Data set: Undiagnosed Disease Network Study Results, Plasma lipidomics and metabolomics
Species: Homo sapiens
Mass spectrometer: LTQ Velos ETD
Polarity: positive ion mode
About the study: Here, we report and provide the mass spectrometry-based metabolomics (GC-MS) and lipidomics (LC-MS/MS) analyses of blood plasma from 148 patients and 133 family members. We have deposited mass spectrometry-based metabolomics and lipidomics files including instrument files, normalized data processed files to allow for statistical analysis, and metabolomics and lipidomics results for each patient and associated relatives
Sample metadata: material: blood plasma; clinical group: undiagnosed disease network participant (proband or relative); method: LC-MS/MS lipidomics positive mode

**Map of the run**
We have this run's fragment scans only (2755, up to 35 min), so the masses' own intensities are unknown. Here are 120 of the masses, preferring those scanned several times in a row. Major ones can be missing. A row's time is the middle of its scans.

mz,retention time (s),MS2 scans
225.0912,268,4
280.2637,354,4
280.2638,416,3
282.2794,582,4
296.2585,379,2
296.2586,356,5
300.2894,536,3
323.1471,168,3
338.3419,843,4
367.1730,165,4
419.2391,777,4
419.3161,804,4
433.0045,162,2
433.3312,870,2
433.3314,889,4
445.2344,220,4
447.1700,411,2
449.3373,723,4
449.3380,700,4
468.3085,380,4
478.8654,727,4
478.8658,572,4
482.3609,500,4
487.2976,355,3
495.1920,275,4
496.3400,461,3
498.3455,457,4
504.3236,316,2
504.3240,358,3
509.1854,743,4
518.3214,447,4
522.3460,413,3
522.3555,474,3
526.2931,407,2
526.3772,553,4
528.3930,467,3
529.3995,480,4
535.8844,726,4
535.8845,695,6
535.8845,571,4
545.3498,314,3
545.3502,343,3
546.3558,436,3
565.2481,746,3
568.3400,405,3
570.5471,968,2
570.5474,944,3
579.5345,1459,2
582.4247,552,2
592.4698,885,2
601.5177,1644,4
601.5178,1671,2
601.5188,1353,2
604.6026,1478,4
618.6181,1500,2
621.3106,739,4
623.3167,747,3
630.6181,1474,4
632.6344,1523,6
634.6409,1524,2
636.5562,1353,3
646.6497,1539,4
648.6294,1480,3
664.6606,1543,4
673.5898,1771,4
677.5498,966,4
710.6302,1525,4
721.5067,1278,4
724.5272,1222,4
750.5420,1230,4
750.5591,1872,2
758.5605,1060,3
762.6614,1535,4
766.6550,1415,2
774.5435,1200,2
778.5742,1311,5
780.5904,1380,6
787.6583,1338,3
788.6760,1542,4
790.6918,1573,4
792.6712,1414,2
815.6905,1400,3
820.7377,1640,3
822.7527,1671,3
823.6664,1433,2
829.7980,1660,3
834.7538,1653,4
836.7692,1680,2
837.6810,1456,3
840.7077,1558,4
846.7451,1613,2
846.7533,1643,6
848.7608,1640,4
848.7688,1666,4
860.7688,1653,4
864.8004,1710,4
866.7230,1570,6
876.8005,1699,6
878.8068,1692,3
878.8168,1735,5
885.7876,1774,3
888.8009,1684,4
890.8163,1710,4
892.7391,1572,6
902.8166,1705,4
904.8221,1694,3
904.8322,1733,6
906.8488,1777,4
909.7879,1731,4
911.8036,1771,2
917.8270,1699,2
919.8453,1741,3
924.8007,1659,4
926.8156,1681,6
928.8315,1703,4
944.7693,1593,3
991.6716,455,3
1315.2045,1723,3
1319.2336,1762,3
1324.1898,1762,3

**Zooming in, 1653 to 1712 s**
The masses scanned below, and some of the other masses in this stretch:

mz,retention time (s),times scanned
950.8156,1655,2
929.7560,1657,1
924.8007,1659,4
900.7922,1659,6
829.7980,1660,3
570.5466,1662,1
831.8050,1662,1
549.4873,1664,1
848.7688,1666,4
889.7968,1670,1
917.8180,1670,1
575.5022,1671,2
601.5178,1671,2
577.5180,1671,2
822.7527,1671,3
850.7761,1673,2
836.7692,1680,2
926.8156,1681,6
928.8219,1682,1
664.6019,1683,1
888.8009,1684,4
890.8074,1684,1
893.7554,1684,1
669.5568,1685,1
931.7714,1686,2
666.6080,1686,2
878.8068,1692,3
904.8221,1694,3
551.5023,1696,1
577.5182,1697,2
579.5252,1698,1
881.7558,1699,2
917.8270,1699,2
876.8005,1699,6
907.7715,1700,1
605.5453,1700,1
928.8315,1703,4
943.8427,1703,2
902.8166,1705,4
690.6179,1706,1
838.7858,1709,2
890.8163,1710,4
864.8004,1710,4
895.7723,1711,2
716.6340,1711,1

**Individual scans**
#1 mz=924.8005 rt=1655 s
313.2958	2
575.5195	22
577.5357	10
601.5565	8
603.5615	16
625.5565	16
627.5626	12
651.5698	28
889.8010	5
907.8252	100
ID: Ion formula probably C59H106NO6+.

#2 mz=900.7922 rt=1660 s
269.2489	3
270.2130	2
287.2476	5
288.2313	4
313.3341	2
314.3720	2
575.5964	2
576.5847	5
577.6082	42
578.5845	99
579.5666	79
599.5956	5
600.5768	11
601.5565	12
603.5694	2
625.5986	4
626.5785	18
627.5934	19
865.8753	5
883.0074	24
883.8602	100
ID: Ion formula probably C57H104NO6+. What was isolated is the M+2 isotope of that ion.

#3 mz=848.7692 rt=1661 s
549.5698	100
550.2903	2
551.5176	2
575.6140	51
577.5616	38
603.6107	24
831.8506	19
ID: Ion formula probably C53H102NO6+. A better scan would help confirm this.

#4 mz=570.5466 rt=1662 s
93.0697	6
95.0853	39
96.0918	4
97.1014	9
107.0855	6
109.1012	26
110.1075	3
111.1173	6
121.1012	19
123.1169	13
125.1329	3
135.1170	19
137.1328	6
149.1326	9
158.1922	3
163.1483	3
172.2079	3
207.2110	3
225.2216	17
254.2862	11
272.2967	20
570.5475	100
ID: Fragments with one fitting formula: 163.1483 C12H19+, 149.1326 C11H17+, 137.1328 C10H17+, 135.1170 C10H15+, 125.1329 C9H17+, 123.1169 C9H15+, 121.1012 C9H13+, 111.1173 C8H15+, 109.1012 C8H13+, 107.0855 C8H11+, 97.1014 C7H13+, 95.0853 C7H11+, 93.0697 C7H9+.

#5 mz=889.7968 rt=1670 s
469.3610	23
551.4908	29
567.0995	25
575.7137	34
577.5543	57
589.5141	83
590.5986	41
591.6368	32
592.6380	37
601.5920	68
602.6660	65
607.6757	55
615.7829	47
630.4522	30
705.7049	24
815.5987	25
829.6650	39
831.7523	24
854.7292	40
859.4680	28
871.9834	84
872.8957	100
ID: Ion formula C55H105N2O6+; adduct and structure open. This ion alone may not settle the call.

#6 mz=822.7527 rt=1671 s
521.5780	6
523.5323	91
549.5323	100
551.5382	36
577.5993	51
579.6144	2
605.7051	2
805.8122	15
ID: Ion formula C51H100NO6+; adduct and structure open. A better scan would help confirm this.

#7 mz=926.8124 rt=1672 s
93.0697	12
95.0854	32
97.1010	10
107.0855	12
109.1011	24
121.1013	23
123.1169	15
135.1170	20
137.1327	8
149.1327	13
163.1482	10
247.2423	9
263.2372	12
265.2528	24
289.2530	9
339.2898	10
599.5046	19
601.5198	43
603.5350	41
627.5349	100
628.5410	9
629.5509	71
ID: Ion formula probably C59H108NO6+.
Fragment ions:
93.0697: C7H9+
95.0854: C7H11+
97.1010: C7H13+
107.0855: C8H11+
109.1011: C8H13+
121.1013: C9H13+
123.1169: C9H15+
135.1170: C10H15+
137.1327: C10H17+
149.1327: C11H17+
163.1482: C12H19+
247.2423: C18H31+
263.2372: C18H31O+
265.2528: C18H33O+
289.2530: C20H33O+
339.2898: C21H39O3+
599.5046: C39H67O4+
601.5198: C39H69O4+
603.5350: C39H71O4+
627.5349: C41H71O4+
629.5509: C41H73O4+

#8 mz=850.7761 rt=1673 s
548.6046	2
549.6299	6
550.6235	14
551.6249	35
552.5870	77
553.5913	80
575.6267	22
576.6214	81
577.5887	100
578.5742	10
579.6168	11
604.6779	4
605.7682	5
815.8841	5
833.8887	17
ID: Ion formula probably C53H102NO6+. What was isolated is the M+2 isotope of that ion.

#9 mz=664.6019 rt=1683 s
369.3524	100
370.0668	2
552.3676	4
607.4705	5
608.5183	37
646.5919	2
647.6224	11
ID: Lipid: CE 18:3 (C45H74O2, [M+NH4]+). Double-bond position and branching are not determined.
Fragment ions:
369.3524: C27H45+

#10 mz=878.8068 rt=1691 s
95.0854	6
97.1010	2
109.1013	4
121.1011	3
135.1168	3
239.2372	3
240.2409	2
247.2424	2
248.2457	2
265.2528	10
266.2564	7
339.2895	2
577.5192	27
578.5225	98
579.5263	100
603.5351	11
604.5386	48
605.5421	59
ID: Ion formula C55H106NO6+; adduct and structure open. What was isolated is the M+2 isotope of that ion.

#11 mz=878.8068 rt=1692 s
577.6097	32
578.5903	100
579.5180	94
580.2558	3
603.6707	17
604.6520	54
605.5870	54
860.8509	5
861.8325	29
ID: Ion formula probably C55H106NO6+. What was isolated is the M+2 isotope of that ion.

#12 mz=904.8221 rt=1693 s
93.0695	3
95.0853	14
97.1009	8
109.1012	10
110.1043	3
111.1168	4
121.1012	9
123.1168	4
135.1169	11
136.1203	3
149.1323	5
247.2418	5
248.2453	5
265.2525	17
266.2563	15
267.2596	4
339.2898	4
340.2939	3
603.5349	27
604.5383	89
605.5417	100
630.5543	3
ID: Ion formula C57H108NO6+; adduct and structure open. What was isolated is the M+2 isotope of that ion.

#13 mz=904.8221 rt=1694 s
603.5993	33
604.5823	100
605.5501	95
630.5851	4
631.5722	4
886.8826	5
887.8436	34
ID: Ion formula C57H108NO6+; adduct and structure open. What was isolated is the M+2 isotope of that ion.

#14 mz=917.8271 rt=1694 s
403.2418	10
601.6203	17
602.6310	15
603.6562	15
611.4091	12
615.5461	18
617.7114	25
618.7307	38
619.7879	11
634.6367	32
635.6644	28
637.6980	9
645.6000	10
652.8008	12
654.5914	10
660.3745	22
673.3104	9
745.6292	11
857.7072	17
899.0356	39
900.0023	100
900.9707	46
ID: Ion formula probably C57H109N2O6+. This ion alone may not settle the call.

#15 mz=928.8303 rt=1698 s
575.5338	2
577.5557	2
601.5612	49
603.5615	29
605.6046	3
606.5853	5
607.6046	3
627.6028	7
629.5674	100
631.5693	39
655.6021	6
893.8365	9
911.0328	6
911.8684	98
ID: Ion formula probably C59H110NO6+. A better scan would help confirm this.

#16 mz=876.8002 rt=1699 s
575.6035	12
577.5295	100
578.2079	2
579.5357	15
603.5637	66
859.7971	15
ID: Ion formula probably C55H106NO6+. A better scan would help confirm this.

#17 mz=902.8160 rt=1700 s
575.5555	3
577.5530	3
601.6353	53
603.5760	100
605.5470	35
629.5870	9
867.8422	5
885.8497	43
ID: Ion formula probably C57H108NO6+. A better scan would help confirm this.

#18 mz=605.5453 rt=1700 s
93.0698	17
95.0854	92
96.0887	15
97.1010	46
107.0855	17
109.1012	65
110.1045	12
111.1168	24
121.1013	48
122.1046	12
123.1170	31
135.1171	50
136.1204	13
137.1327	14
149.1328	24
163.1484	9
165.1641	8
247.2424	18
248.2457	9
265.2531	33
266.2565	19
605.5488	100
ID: Tentative formulas, best first: C34H73N2O6+, score 0.46. Fragments with one fitting formula: 165.1641 C12H21+, 163.1484 C12H19+, 149.1328 C11H17+, 137.1327 C10H17+, 135.1171 C10H15+, 123.1170 C9H15+, 121.1013 C9H13+, 111.1168 C8H15+, 109.1012 C8H13+, 107.0855 C8H11+, 97.1010 C7H13+, 95.0854 C7H11+, 93.0698 C7H9+.

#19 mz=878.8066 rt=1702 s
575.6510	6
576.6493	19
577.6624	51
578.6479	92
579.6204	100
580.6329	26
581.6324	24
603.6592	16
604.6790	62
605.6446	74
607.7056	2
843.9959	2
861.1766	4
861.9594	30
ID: Ion formula probably C55H106NO6+. What was isolated is the M+2 isotope of that ion.

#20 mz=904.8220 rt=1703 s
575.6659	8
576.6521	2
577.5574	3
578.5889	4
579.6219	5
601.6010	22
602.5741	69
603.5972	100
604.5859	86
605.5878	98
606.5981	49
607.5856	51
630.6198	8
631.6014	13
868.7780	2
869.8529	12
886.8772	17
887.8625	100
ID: Ion formula probably C57H108NO6+. What was isolated is the M+2 isotope of that ion.

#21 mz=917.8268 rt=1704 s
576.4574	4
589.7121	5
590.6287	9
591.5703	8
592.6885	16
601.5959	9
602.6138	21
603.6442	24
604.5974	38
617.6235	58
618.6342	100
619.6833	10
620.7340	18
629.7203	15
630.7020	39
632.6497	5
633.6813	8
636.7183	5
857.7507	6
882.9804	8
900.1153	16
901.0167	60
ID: Ion formula probably C57H109N2O6+. This ion alone may not settle the call.

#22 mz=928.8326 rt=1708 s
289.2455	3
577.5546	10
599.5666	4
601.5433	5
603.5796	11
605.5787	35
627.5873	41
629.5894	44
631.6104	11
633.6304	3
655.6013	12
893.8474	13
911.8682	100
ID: Ion formula probably C59H110NO6+.

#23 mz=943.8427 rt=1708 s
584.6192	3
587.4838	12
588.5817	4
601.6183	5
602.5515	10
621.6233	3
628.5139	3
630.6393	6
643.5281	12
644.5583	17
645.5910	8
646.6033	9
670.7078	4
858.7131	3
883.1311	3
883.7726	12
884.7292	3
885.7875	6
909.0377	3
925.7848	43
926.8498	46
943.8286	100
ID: Ion formula probably C59H111N2O6+. This ion alone may not settle the call.

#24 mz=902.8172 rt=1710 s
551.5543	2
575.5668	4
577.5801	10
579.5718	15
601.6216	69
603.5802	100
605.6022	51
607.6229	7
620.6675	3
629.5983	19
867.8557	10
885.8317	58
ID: Ion formula C57H108NO6+; adduct and structure open. A better scan would help confirm this.

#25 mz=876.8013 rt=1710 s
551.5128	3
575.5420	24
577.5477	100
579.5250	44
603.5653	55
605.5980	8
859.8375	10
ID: Ion formula probably C55H106NO6+. A better scan would help confirm this.

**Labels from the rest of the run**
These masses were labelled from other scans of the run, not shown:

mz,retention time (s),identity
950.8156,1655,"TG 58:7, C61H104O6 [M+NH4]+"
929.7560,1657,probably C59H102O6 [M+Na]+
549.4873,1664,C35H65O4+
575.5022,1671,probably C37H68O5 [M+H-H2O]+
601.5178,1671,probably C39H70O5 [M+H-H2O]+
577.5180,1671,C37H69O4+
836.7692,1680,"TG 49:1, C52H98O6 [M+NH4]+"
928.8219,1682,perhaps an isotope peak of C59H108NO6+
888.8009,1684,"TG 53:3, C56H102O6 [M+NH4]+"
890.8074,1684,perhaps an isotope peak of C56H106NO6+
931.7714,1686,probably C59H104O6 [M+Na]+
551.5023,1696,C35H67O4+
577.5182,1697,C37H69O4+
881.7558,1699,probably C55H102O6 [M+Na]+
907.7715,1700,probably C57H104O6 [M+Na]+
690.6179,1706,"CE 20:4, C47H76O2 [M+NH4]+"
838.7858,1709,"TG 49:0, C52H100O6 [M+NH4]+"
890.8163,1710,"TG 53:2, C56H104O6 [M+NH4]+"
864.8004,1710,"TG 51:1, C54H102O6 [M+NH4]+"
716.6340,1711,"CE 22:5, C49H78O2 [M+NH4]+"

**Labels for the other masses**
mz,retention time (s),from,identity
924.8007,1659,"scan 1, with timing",probably [M+NH4]+ of the molecule that gives 929.7560 (C59H102O6)
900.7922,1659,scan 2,perhaps an isotope peak of C57H104NO6+
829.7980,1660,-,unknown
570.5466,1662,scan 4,unknown
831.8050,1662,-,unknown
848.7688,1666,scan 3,tentatively C53H102NO6+
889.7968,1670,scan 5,probably C55H105N2O6+
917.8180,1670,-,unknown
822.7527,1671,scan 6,probably C51H100NO6+
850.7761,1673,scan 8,perhaps an isotope peak of C53H102NO6+
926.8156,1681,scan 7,tentatively C59H108NO6+
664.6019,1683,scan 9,"CE 18:3, C45H74O2 [M+NH4]+"
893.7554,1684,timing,probably [M+Na]+ of the molecule that gives 888.8009 (TG 53:3)
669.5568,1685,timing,probably [M+Na]+ of the molecule that gives 664.6019 (CE 18:3)
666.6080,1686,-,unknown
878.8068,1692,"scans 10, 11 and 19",perhaps an isotope peak of C55H106NO6+
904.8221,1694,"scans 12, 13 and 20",perhaps an isotope peak of C57H108NO6+
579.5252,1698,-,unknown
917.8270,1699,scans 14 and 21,tentatively C57H109N2O6+
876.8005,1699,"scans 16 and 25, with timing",probably [M+NH4]+ of the molecule that gives 881.7558 (C55H102O6)
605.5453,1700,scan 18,unknown
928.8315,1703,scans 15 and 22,tentatively C59H110NO6+
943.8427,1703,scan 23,tentatively C59H111N2O6+
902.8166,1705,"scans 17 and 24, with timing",probably [M+NH4]+ of the molecule that gives 907.7715 (C57H104O6)
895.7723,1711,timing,probably [M+Na]+ of the molecule that gives 890.8163 (TG 53:2)

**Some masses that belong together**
- At 1657 s, 2 masses probably come from one molecule, C59H102O6: 929.7560 [M+Na]+ and 924.8007 [M+NH4]+.
- At 1683 s, 2 masses probably come from one molecule, CE 18:3 (C45H74O2): 664.6019 [M+NH4]+ and 669.5568 [M+Na]+.
- At 1684 s, 2 masses probably come from one molecule, TG 53:3 (C56H102O6): 888.8009 [M+NH4]+ and 893.7554 [M+Na]+.
- At 1699 s, 2 masses probably come from one molecule, C55H102O6: 881.7558 [M+Na]+ and 876.8005 [M+NH4]+.
- At 1700 s, 2 masses probably come from one molecule, C57H104O6: 907.7715 [M+Na]+ and 902.8166 [M+NH4]+.
- At 1710 s, 2 masses probably come from one molecule, TG 53:2 (C56H104O6): 890.8163 [M+NH4]+ and 895.7723 [M+Na]+.